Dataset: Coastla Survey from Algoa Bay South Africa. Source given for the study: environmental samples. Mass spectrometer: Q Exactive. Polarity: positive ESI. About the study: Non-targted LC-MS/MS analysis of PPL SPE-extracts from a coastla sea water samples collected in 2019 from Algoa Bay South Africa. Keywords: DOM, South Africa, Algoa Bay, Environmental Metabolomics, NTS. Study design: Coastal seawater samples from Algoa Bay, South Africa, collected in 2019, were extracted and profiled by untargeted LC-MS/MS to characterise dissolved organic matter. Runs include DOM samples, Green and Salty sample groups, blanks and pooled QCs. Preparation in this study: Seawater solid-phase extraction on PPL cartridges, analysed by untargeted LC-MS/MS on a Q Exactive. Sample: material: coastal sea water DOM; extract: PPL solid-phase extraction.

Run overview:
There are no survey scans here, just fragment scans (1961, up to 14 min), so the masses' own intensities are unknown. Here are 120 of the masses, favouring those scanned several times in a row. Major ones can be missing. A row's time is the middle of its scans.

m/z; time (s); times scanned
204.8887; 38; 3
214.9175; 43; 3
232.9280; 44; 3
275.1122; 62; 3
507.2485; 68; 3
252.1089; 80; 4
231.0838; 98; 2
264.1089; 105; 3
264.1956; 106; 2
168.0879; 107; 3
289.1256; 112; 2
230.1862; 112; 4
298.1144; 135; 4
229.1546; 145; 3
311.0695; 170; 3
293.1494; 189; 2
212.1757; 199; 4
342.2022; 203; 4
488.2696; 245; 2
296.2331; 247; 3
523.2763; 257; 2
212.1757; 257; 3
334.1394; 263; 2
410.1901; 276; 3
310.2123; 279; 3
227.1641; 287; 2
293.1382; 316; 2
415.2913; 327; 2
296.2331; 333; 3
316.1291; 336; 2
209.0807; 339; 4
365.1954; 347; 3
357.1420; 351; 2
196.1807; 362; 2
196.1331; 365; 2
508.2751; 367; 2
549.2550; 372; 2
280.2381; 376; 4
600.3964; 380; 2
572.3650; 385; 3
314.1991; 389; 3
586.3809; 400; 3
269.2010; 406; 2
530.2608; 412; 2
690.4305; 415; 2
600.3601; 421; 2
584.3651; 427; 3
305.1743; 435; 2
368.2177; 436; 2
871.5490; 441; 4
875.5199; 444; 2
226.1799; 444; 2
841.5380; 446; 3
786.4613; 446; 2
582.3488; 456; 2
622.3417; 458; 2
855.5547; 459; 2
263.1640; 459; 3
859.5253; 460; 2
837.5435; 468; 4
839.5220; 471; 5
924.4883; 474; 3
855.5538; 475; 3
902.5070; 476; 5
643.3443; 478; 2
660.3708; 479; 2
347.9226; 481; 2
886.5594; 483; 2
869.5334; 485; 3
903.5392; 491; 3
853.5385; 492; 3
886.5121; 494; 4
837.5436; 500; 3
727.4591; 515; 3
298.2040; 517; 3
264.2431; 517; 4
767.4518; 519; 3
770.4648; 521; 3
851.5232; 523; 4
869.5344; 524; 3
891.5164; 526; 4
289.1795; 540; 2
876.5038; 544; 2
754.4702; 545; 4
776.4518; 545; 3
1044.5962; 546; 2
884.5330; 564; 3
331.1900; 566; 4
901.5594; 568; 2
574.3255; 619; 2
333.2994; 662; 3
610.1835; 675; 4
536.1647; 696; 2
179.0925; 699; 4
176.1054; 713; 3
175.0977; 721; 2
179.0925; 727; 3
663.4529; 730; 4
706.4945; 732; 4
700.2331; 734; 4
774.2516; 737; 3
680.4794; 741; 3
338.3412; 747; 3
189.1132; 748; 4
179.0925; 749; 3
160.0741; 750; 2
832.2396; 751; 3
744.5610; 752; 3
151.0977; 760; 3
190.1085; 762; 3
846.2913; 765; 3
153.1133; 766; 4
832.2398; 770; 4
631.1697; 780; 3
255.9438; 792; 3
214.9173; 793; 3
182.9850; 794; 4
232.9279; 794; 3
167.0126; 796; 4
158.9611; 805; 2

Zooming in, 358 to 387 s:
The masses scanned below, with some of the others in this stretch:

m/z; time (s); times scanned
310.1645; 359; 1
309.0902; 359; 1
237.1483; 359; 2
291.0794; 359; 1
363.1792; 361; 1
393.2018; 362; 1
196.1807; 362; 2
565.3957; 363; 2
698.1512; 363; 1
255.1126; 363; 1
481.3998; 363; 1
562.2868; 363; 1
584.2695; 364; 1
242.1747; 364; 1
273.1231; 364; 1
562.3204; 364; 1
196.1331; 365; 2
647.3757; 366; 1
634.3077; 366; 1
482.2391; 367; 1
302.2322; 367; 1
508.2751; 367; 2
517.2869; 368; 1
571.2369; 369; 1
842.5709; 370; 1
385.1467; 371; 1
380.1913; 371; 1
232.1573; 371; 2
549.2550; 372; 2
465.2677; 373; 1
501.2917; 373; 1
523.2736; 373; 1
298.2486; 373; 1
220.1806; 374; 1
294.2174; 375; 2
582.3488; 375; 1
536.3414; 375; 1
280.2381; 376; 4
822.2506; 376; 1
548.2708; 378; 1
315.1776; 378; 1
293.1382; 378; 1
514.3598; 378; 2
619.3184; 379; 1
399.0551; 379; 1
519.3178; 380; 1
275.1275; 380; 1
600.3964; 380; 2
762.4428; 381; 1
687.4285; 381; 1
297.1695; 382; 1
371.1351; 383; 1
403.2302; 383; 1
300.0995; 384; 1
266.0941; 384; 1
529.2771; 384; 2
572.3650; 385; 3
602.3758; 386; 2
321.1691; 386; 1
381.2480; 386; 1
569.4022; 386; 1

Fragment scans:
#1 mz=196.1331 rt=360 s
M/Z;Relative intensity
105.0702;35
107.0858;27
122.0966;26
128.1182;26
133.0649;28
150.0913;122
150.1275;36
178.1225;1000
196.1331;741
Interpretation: Ion formula C11H18NO2+; adduct and structure open.
Fragment ions:
m/z 150.0913 C9H12NO+ (loss of C2H6O)
m/z 178.1225 C11H16NO+ (loss of H2O)
m/z 196.1331 C11H18NO2+ precursor

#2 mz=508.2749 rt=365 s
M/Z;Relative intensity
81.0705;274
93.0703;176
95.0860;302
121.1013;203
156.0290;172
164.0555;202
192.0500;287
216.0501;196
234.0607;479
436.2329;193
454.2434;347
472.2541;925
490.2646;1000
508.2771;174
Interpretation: Ion formula C23H42NO11+; adduct and structure open.
Fragment ions:
m/z 81.0705 C6H9+
m/z 93.0703 C7H9+
m/z 95.0860 C7H11+
m/z 121.1013 C9H13+
m/z 156.0290 C6H6NO4+
m/z 164.0555 C5H10NO5+
m/z 192.0500 C6H10NO6+
m/z 216.0501 C8H10NO6+
m/z 234.0607 C8H12NO7+
m/z 436.2329 C23H34NO7+
m/z 454.2434 C23H36NO8+ (loss of 3 H2O)
m/z 472.2541 C23H38NO9+ (loss of 2 H2O)
m/z 490.2646 C23H40NO10+ (loss of H2O)
m/z 508.2771 C23H42NO11+ precursor

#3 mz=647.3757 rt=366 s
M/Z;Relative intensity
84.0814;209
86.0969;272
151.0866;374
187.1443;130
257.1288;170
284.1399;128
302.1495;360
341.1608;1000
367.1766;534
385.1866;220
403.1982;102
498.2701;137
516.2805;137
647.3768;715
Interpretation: By mass alone: 151.0866 C8H11N2O+, 86.0969 C5H12N+, 84.0814 C5H10N+. Commonly read as 86.0969 (leucine or isoleucine immonium), 84.0814 (lysine or pipecolate immonium), though other structures fit. Formula candidates: C32H51N6O8+ 0.26. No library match.

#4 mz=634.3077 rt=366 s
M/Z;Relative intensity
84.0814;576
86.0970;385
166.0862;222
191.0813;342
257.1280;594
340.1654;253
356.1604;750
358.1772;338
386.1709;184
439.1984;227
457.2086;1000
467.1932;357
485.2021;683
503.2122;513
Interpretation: By mass alone: 86.0970 C5H12N+, 84.0814 C5H10N+. Commonly read as 86.0970 (leucine or isoleucine immonium), 84.0814 (lysine or pipecolate immonium), though other structures fit. No formula scored well. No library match.

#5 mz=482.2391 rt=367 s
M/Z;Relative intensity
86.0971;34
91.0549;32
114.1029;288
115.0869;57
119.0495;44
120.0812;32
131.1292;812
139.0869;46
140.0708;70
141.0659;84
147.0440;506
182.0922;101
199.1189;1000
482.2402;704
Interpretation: Tentative composition C25H32N5O5+.
Fragment ions:
m/z 114.1029 C5H12N3+
m/z 115.0869 C5H11N2O+
m/z 119.0495 C8H7O+
m/z 131.1292 C5H15N4+
m/z 139.0869 C7H11N2O+
m/z 140.0708 C7H10NO2+
m/z 141.0659 C6H9N2O2+
m/z 147.0440 C9H7O2+
m/z 182.0922 C8H12N3O2+
m/z 199.1189 C8H15N4O2+
m/z 482.2402 C25H32N5O5+ precursor

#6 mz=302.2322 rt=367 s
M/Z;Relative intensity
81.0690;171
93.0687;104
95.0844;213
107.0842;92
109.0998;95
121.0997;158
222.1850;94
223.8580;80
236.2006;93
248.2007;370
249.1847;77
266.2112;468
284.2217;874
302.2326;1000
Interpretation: C16H32NO4+; most likely C16H31NO4 as [M+H]+. No structure assigned.
Fragment ions:
m/z 222.1850 C14H24NO+
m/z 236.2006 C15H26NO+
m/z 248.2007 C16H26NO+ (loss of 3 H2O)
m/z 249.1847 C16H25O2+ (loss of 2 H2O + NH3)
m/z 266.2112 C16H28NO2+ (loss of 2 H2O)
m/z 284.2217 C16H30NO3+ (loss of H2O)
m/z 302.2326 C16H32NO4+ precursor

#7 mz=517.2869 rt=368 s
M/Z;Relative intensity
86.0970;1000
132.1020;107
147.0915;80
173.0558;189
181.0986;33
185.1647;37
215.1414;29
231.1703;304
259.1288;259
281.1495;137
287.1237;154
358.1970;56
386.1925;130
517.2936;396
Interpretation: Tentative composition C23H41N4O9+.
Fragment ions:
m/z 86.0970 C5H12N+
m/z 132.1020 C6H14NO2+
m/z 147.0915 C9H11N2+
m/z 173.0558 C6H9N2O4+
m/z 231.1703 C11H23N2O3+
m/z 259.1288 C11H19N2O5+
m/z 281.1495 C14H21N2O4+
m/z 287.1237 C12H19N2O6+
m/z 358.1970 C16H28N3O6+
m/z 386.1925 C17H28N3O7+
m/z 517.2936 C23H41N4O9+ precursor
Ranked candidates for C23H40N4O9 [M+H]+:
CC(C)CC(N)C(=O)NC(CC(C(=O)O)C(=O)O)C(=O)NC(CC(C)C)C(=O)NC(C(=O)O)C(C)C (in silico) (11%)
something else (89%)

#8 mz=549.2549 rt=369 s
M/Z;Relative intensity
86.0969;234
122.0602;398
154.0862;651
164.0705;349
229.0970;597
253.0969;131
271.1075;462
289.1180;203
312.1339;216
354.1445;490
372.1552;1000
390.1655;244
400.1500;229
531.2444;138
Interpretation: Tentative composition C26H37N4O9+.
Fragment ions:
m/z 86.0969 C5H12N+
m/z 122.0602 C7H8NO+
m/z 154.0862 C8H12NO2+
m/z 164.0705 C9H10NO2+
m/z 229.0970 C13H13N2O2+
m/z 253.0969 C15H13N2O2+
m/z 271.1075 C15H15N2O3+
m/z 289.1180 C15H17N2O4+
m/z 312.1339 C17H18N3O3+
m/z 354.1445 C19H20N3O4+
m/z 372.1552 C19H22N3O5+
m/z 390.1655 C19H24N3O6+
m/z 400.1500 C20H22N3O6+
m/z 531.2444 C26H35N4O8+ (loss of H2O)

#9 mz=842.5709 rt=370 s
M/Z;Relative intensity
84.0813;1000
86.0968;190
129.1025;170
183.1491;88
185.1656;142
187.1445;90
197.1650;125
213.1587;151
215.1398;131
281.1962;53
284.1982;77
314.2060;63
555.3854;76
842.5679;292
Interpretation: Tentatively CCC(C)C(NC(=O)C(C)NC(=O)C(N)C(C)C)C(=O)NC(C(=O)NC(C(=O)NC(CC(C)C)C(=O)NC(C(=O)NC(CCCCN)C(=O)O)C(C)C)C(C)C)C(C)O or a related isomer (C40H75N9O10, [M+H]+). Class: Carboxylic acids and derivatives.
Fragment ions:
m/z 84.0813 C5H10N+
m/z 86.0968 C5H12N+
m/z 129.1025 C6H13N2O+
m/z 183.1491 C10H19N2O+
m/z 185.1656 C10H21N2O+
m/z 187.1445 C9H19N2O2+
m/z 197.1650 C11H21N2O+
m/z 215.1398 C10H19N2O3+
m/z 281.1962 C13H29O6+
m/z 284.1982 C14H26N3O3+
m/z 314.2060 C11H24N9O2+
m/z 842.5679 C40H76N9O10+ precursor

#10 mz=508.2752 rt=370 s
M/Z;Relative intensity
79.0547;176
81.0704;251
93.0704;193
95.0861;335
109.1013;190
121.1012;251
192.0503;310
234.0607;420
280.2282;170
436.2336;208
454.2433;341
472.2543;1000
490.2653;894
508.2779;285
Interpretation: Ion formula C23H42NO11+; adduct and structure open.
Fragment ions:
m/z 79.0547 C6H7+
m/z 81.0704 C6H9+
m/z 93.0704 C7H9+
m/z 95.0861 C7H11+
m/z 109.1013 C8H13+
m/z 121.1012 C9H13+
m/z 192.0503 C6H10NO6+
m/z 234.0607 C8H12NO7+
m/z 280.2282 C17H30NO2+
m/z 436.2336 C23H34NO7+
m/z 454.2433 C23H36NO8+ (loss of 3 H2O)
m/z 472.2543 C23H38NO9+ (loss of 2 H2O)
m/z 490.2653 C23H40NO10+ (loss of H2O)
m/z 508.2779 C23H42NO11+ precursor

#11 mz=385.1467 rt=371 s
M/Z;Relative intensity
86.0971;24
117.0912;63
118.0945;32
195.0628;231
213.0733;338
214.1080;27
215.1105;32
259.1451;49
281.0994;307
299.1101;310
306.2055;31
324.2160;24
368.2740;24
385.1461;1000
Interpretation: C16H26NaO9+; most likely C16H26O9 as [M+Na]+. No structure assigned.
Fragment ions:
m/z 117.0912 C6H13O2+
m/z 195.0628 C8H12NaO4+
m/z 213.0733 C8H14NaO5+
m/z 281.0994 C12H18NaO6+
m/z 299.1101 C12H20NaO7+ (loss of C4H6O2)
m/z 385.1461 C16H26NaO9+ precursor
Ranked candidates for C16H26O9 [M+Na]+:
CC(O)CC(=O)OC(C)CC(=O)OC(C)CC(=O)OC(C)CC(=O)O (46%)
CCC(O)C(=O)OC(CC)C(=O)OC(CC)C(=O)OC(CC)C(=O)O (4%)
something else (50%)

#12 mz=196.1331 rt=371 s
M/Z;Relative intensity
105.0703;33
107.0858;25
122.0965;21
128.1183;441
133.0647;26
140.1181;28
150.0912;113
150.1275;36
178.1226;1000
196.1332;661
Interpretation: Ion formula C11H18NO2+; adduct and structure open.
Fragment ions:
m/z 150.0912 C9H12NO+ (loss of C2H6O)
m/z 178.1226 C11H16NO+ (loss of H2O)
m/z 196.1332 C11H18NO2+ precursor

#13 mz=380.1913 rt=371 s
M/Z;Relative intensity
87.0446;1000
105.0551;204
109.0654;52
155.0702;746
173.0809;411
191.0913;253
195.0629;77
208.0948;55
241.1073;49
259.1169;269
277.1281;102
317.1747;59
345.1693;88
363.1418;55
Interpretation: Comes out with scan 11, and together they fit one molecule, C16H26O9, as [M+Na]+ there and [M+NH4]+ here. Tentatively CC(O)CC(=O)OC(C)CC(=O)OC(C)CC(=O)OC(C)CC(=O)O (C16H26O9, [M+NH4]+). Class: Carboxylic acids and derivatives.
Fragment ions:
m/z 87.0446 C4H7O2+
m/z 105.0551 C4H9O3+
m/z 109.0654 C7H9O+
m/z 155.0702 C8H11O3+
m/z 173.0809 C8H13O4+
m/z 191.0913 C8H15O5+
m/z 277.1281 C12H21O7+
Ranked candidates for C16H26O9 [M+NH4]+:
CC(O)CC(=O)OC(C)CC(=O)OC(C)CC(=O)OC(C)CC(=O)O (69%)
something else (31%)

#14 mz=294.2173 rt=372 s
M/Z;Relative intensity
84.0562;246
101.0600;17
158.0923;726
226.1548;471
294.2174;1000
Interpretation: Neutral losses: C5H8 to 226.1548. Formula candidates: C16H28N3O2+ 0.84. If right, neutral C16H27N3O2, [M+H]+. If C16H28N3O2+: assigned product ions: 226.1548 C11H20N3O2+, 158.0923 C6H12N3O2+, 84.0562 C3H6N3+. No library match.

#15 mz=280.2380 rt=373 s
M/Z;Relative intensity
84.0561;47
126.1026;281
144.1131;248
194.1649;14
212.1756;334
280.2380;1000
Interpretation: Tentative composition C16H30N3O+.
Fragment ions:
m/z 84.0561 C3H6N3+
m/z 126.1026 C6H12N3+
m/z 144.1131 C6H14N3O+
m/z 194.1649 C11H20N3+ (loss of C5H10O)
m/z 212.1756 C11H22N3O+ (loss of C5H8)
m/z 280.2380 C16H30N3O+ precursor

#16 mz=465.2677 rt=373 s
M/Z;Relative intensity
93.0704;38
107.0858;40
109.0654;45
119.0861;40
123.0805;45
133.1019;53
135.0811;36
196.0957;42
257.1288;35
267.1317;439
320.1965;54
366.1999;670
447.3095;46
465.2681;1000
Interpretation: By mass alone: 135.0811 C9H11O+, 133.1019 C10H13+, 123.0805 C8H11O+, 119.0861 C9H11+, 109.0654 C7H9O+, 107.0858 C8H11+, 93.0704 C7H9+. No formula scored well. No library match.

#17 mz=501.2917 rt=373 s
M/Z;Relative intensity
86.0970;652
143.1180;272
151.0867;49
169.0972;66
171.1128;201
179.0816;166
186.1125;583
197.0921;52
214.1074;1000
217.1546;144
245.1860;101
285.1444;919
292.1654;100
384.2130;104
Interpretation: C23H41N4O8+; most likely C23H40N4O8 as [M+H]+. No structure assigned. Class: Carboxylic acids and derivatives. This ion alone may not settle the call.
Fragment ions:
m/z 86.0970 C5H12N+
m/z 143.1180 C7H15N2O+
m/z 151.0867 C8H11N2O+
m/z 169.0972 C8H13N2O2+
m/z 171.1128 C8H15N2O2+
m/z 179.0816 C9H11N2O2+
m/z 186.1125 C9H16NO3+
m/z 197.0921 C9H13N2O3+
m/z 214.1074 C10H16NO4+
m/z 217.1546 C10H21N2O3+
m/z 245.1860 C12H25N2O3+
m/z 285.1444 C13H21N2O5+
m/z 292.1654 C15H22N3O3+
m/z 384.2130 C18H30N3O6+

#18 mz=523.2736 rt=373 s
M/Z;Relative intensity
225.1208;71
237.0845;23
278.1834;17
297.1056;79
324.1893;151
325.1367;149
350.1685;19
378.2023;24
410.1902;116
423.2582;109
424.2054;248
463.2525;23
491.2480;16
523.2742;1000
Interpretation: Elutes with scan 17, and together they fit one molecule, C23H40N4O8, as [M+H]+ there and [M+Na]+ here. The ion is then C23H40N4NaO8+.
Fragment ions:
m/z 324.1893 C14H27N3NaO4+
m/z 350.1685 C15H25N3NaO5+
m/z 410.1902 C17H29N3NaO7+
m/z 423.2582 C19H36N4NaO5+
m/z 424.2054 C18H31N3NaO7+ (loss of C5H9NO)
m/z 463.2525 C21H36N4NaO6+ (loss of C2H4O2)
m/z 491.2480 C22H36N4NaO7+ (loss of CH4O)
m/z 523.2742 C23H40N4NaO8+ precursor

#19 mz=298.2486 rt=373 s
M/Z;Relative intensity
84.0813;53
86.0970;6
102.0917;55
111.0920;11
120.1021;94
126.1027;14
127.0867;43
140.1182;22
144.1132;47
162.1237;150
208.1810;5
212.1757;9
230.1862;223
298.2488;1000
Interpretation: C16H32N3O2+; most likely C16H31N3O2 as [M+H]+. No structure assigned.
Fragment ions:
m/z 84.0813 C5H10N+
m/z 102.0917 C5H12NO+
m/z 111.0920 C6H11N2+
m/z 120.1021 C5H14NO2+
m/z 126.1027 C6H12N3+
m/z 127.0867 C6H11N2O+
m/z 140.1182 C7H14N3+
m/z 144.1132 C6H14N3O+
m/z 162.1237 C6H16N3O2+
m/z 212.1757 C11H22N3O+ (loss of C5H10O)
m/z 230.1862 C11H24N3O2+ (loss of C5H8)
m/z 298.2488 C16H32N3O2+ precursor

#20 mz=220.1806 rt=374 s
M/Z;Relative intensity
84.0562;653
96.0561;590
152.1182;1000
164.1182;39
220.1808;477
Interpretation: C13H22N3+; most likely C13H21N3 as [M+H]+. No structure assigned.
Fragment ions:
m/z 84.0562 C3H6N3+
m/z 96.0561 C4H6N3+
m/z 152.1182 C8H14N3+ (loss of C5H8)
m/z 220.1808 C13H22N3+ precursor

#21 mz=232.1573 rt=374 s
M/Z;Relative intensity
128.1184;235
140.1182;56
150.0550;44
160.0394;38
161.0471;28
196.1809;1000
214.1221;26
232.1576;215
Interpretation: Neutral losses: HCl to 196.1809. By mass alone: 140.1182 C7H14N3+, 128.1184 C6H14N3+. No formula scored well. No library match.

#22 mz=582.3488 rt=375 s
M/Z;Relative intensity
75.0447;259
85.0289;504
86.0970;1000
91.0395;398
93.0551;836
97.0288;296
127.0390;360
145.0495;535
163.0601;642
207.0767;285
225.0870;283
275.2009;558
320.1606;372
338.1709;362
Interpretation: Ion formula C27H52NO12+; adduct and structure open.
Fragment ions:
m/z 75.0447 C3H7O2+
m/z 85.0289 C4H5O2+
m/z 91.0395 C3H7O3+
m/z 93.0551 C3H9O3+
m/z 97.0288 C5H5O2+
m/z 127.0390 C6H7O3+
m/z 145.0495 C6H9O4+
m/z 163.0601 C6H11O5+
m/z 275.2009 C18H27O2+

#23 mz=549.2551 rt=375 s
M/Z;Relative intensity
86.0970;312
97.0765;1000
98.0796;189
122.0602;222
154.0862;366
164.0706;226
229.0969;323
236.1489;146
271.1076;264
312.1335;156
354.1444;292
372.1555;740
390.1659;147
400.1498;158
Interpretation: Tentative composition C26H37N4O9+.
Fragment ions:
m/z 86.0970 C5H12N+
m/z 97.0765 C5H9N2+
m/z 122.0602 C7H8NO+
m/z 154.0862 C8H12NO2+
m/z 164.0706 C9H10NO2+
m/z 229.0969 C13H13N2O2+
m/z 271.1076 C15H15N2O3+
m/z 312.1335 C14H20N2O6+•
m/z 354.1444 C19H20N3O4+
m/z 372.1555 C19H22N3O5+
m/z 390.1659 C19H24N3O6+
m/z 400.1498 C17H24N2O9+•

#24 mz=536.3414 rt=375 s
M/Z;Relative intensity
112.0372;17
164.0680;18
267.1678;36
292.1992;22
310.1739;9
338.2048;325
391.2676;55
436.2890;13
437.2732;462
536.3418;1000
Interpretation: C25H47N5NaO6+; most likely C25H47N5O6 as [M+Na]+. No structure assigned.
Fragment ions:
m/z 391.2676 C19H36N4NaO3+
m/z 437.2732 C20H38N4NaO5+ (loss of C5H9NO)
m/z 536.3418 C25H47N5NaO6+ precursor

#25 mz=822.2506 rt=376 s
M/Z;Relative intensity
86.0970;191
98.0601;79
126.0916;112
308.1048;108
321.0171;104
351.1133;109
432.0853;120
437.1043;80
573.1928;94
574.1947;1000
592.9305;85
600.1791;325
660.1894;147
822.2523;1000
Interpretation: By mass alone: 126.0916 C7H12NO+, 98.0601 C5H8NO+, 86.0970 C5H12N+. Commonly read as 86.0970 (leucine or isoleucine immonium), though other structures fit. No formula scored well. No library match.

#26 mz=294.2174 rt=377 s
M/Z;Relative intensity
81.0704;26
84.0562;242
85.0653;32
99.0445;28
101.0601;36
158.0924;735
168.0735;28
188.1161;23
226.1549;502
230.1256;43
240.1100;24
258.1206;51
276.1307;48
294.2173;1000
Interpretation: Neutral losses: C5H8 to 226.1549. Formula candidates: C16H28N3O2+ 0.62. If C16H28N3O2+: assigned product ions: 226.1549 C11H20N3O2+, 158.0924 C6H12N3O2+, 101.0601 C5H9O2+, 85.0653 C5H9O+, 84.0562 C3H6N3+. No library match.

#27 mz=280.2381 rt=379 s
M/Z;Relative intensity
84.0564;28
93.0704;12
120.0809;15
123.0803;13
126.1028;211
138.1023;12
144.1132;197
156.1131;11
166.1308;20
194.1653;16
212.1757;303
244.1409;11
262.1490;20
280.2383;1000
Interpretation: Comes out with scan 19, and together they fit one molecule, C16H31N3O2, as [M+H]+ there and [M+H-H2O]+ here. That would make the ion C16H30N3O+.
Fragment ions:
m/z 84.0564 C3H6N3+
m/z 120.0809 C8H10N+
m/z 123.0803 C8H11O+
m/z 126.1028 C6H12N3+
m/z 144.1132 C6H14N3O+
m/z 194.1653 C11H20N3+ (loss of C5H10O)
m/z 212.1757 C11H22N3O+ (loss of C5H8)
m/z 280.2383 C16H30N3O+ precursor

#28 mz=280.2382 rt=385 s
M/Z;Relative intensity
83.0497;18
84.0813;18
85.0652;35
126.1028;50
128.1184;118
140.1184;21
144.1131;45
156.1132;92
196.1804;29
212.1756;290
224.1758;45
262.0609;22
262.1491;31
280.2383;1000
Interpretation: Appears at about the same time as scan 19, and the two masses fit one molecule, C16H31N3O2, as [M+H]+ there and [M+H-H2O]+ here. The ion is then C16H30N3O+.
Fragment ions:
m/z 83.0497 C5H7O+
m/z 84.0813 C5H10N+
m/z 85.0652 C5H9O+
m/z 126.1028 C6H12N3+
m/z 128.1184 C6H14N3+
m/z 140.1184 C7H14N3+
m/z 144.1131 C6H14N3O+
m/z 156.1132 C7H14N3O+
m/z 196.1804 C11H22N3+ (loss of C5H8O)
m/z 212.1756 C11H22N3O+ (loss of C5H8)
m/z 224.1758 C12H22N3O+ (loss of C4H8)
m/z 280.2383 C16H30N3O+ precursor

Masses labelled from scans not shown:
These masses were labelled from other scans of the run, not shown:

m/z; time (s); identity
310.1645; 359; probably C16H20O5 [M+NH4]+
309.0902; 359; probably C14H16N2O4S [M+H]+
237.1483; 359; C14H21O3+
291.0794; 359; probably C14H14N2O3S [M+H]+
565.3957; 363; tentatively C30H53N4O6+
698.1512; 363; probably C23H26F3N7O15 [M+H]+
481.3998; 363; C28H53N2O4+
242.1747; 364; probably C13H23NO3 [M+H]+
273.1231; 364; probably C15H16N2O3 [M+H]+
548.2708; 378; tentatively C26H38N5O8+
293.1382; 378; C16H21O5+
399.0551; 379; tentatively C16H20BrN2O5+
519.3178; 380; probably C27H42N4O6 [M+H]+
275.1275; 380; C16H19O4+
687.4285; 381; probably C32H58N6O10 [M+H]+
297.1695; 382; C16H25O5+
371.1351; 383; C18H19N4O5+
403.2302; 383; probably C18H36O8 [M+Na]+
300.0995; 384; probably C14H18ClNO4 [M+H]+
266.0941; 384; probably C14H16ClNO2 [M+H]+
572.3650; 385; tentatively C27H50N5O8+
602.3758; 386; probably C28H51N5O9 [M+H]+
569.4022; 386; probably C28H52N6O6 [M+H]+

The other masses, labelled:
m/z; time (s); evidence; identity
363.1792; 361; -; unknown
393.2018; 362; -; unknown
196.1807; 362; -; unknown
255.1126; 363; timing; probably [M+H-H2O]+ of the molecule that gives 273.1231 (C15H16N2O3)
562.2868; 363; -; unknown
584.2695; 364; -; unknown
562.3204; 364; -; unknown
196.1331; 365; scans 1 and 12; C11H18NO2+
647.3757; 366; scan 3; unknown
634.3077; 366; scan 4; unknown
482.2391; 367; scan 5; tentatively C25H32N5O5+
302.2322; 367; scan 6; probably C16H31NO4 [M+H]+
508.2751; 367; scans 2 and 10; C23H42NO11+
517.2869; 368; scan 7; tentatively C23H41N4O9+
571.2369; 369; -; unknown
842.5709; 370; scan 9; tentatively CCC(C)C(NC(=O)C(C)NC(=O)C(N)C(C)C)C(=O)NC(C(=O)NC(C(=O)NC(CC(C)C)C(=O)NC(C(=O)NC(CCCCN)C(=O)O)C(C)C)C(C)C)C(C)O or an isomer, C40H75N9O10 [M+H]+
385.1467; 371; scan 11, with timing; probably [M+Na]+ of the molecule that gives 380.1913 (C16H26O9)
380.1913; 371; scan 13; tentatively CC(O)CC(=O)OC(C)CC(=O)OC(C)CC(=O)OC(C)CC(=O)O, C16H26O9 [M+NH4]+
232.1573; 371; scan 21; unknown
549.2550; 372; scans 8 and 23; tentatively C26H37N4O9+
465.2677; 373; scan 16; unknown
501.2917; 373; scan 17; probably C23H40N4O8 [M+H]+
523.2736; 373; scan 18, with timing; probably [M+Na]+ of the molecule that gives 501.2917 (C23H40N4O8)
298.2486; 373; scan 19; probably C16H31N3O2 [M+H]+
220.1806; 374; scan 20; probably C13H21N3 [M+H]+
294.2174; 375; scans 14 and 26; unknown
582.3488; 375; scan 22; C27H52NO12+
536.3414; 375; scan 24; probably C25H47N5O6 [M+Na]+
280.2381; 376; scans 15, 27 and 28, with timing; probably [M+H-H2O]+ of the molecule that gives 298.2486 (C16H31N3O2)
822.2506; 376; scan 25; unknown
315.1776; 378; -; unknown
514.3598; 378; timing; probably [M+H]+ of the molecule that gives 536.3414 (C25H47N5O6)
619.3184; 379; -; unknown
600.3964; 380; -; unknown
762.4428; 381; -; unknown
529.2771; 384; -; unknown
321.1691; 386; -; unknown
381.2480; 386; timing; probably [M+H]+ of the molecule that gives 403.2302 (C18H36O8)

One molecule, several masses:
- At 364 s, 2 masses probably come from one molecule, C15H16N2O3: 273.1231 [M+H]+ and 255.1126 [M+H-H2O]+.
- At 371 s, 2 masses probably come from one molecule, tentatively CC(O)CC(=O)OC(C)CC(=O)OC(C)CC(=O)OC(C)CC(=O)O (C16H26O9): 380.1913 [M+NH4]+ and 385.1467 [M+Na]+.
- At 373 s, 2 masses probably come from one molecule, C23H40N4O8: 501.2917 [M+H]+ and 523.2736 [M+Na]+.
- At 373 s, 2 masses probably come from one molecule, C16H31N3O2: 298.2486 [M+H]+ and 280.2381 [M+H-H2O]+.
- At 375 s, 2 masses probably come from one molecule, C25H47N5O6: 536.3414 [M+Na]+ and 514.3598 [M+H]+.
- At 383 s, 2 masses probably come from one molecule, C18H36O8: 403.2302 [M+Na]+ and 381.2480 [M+H]+.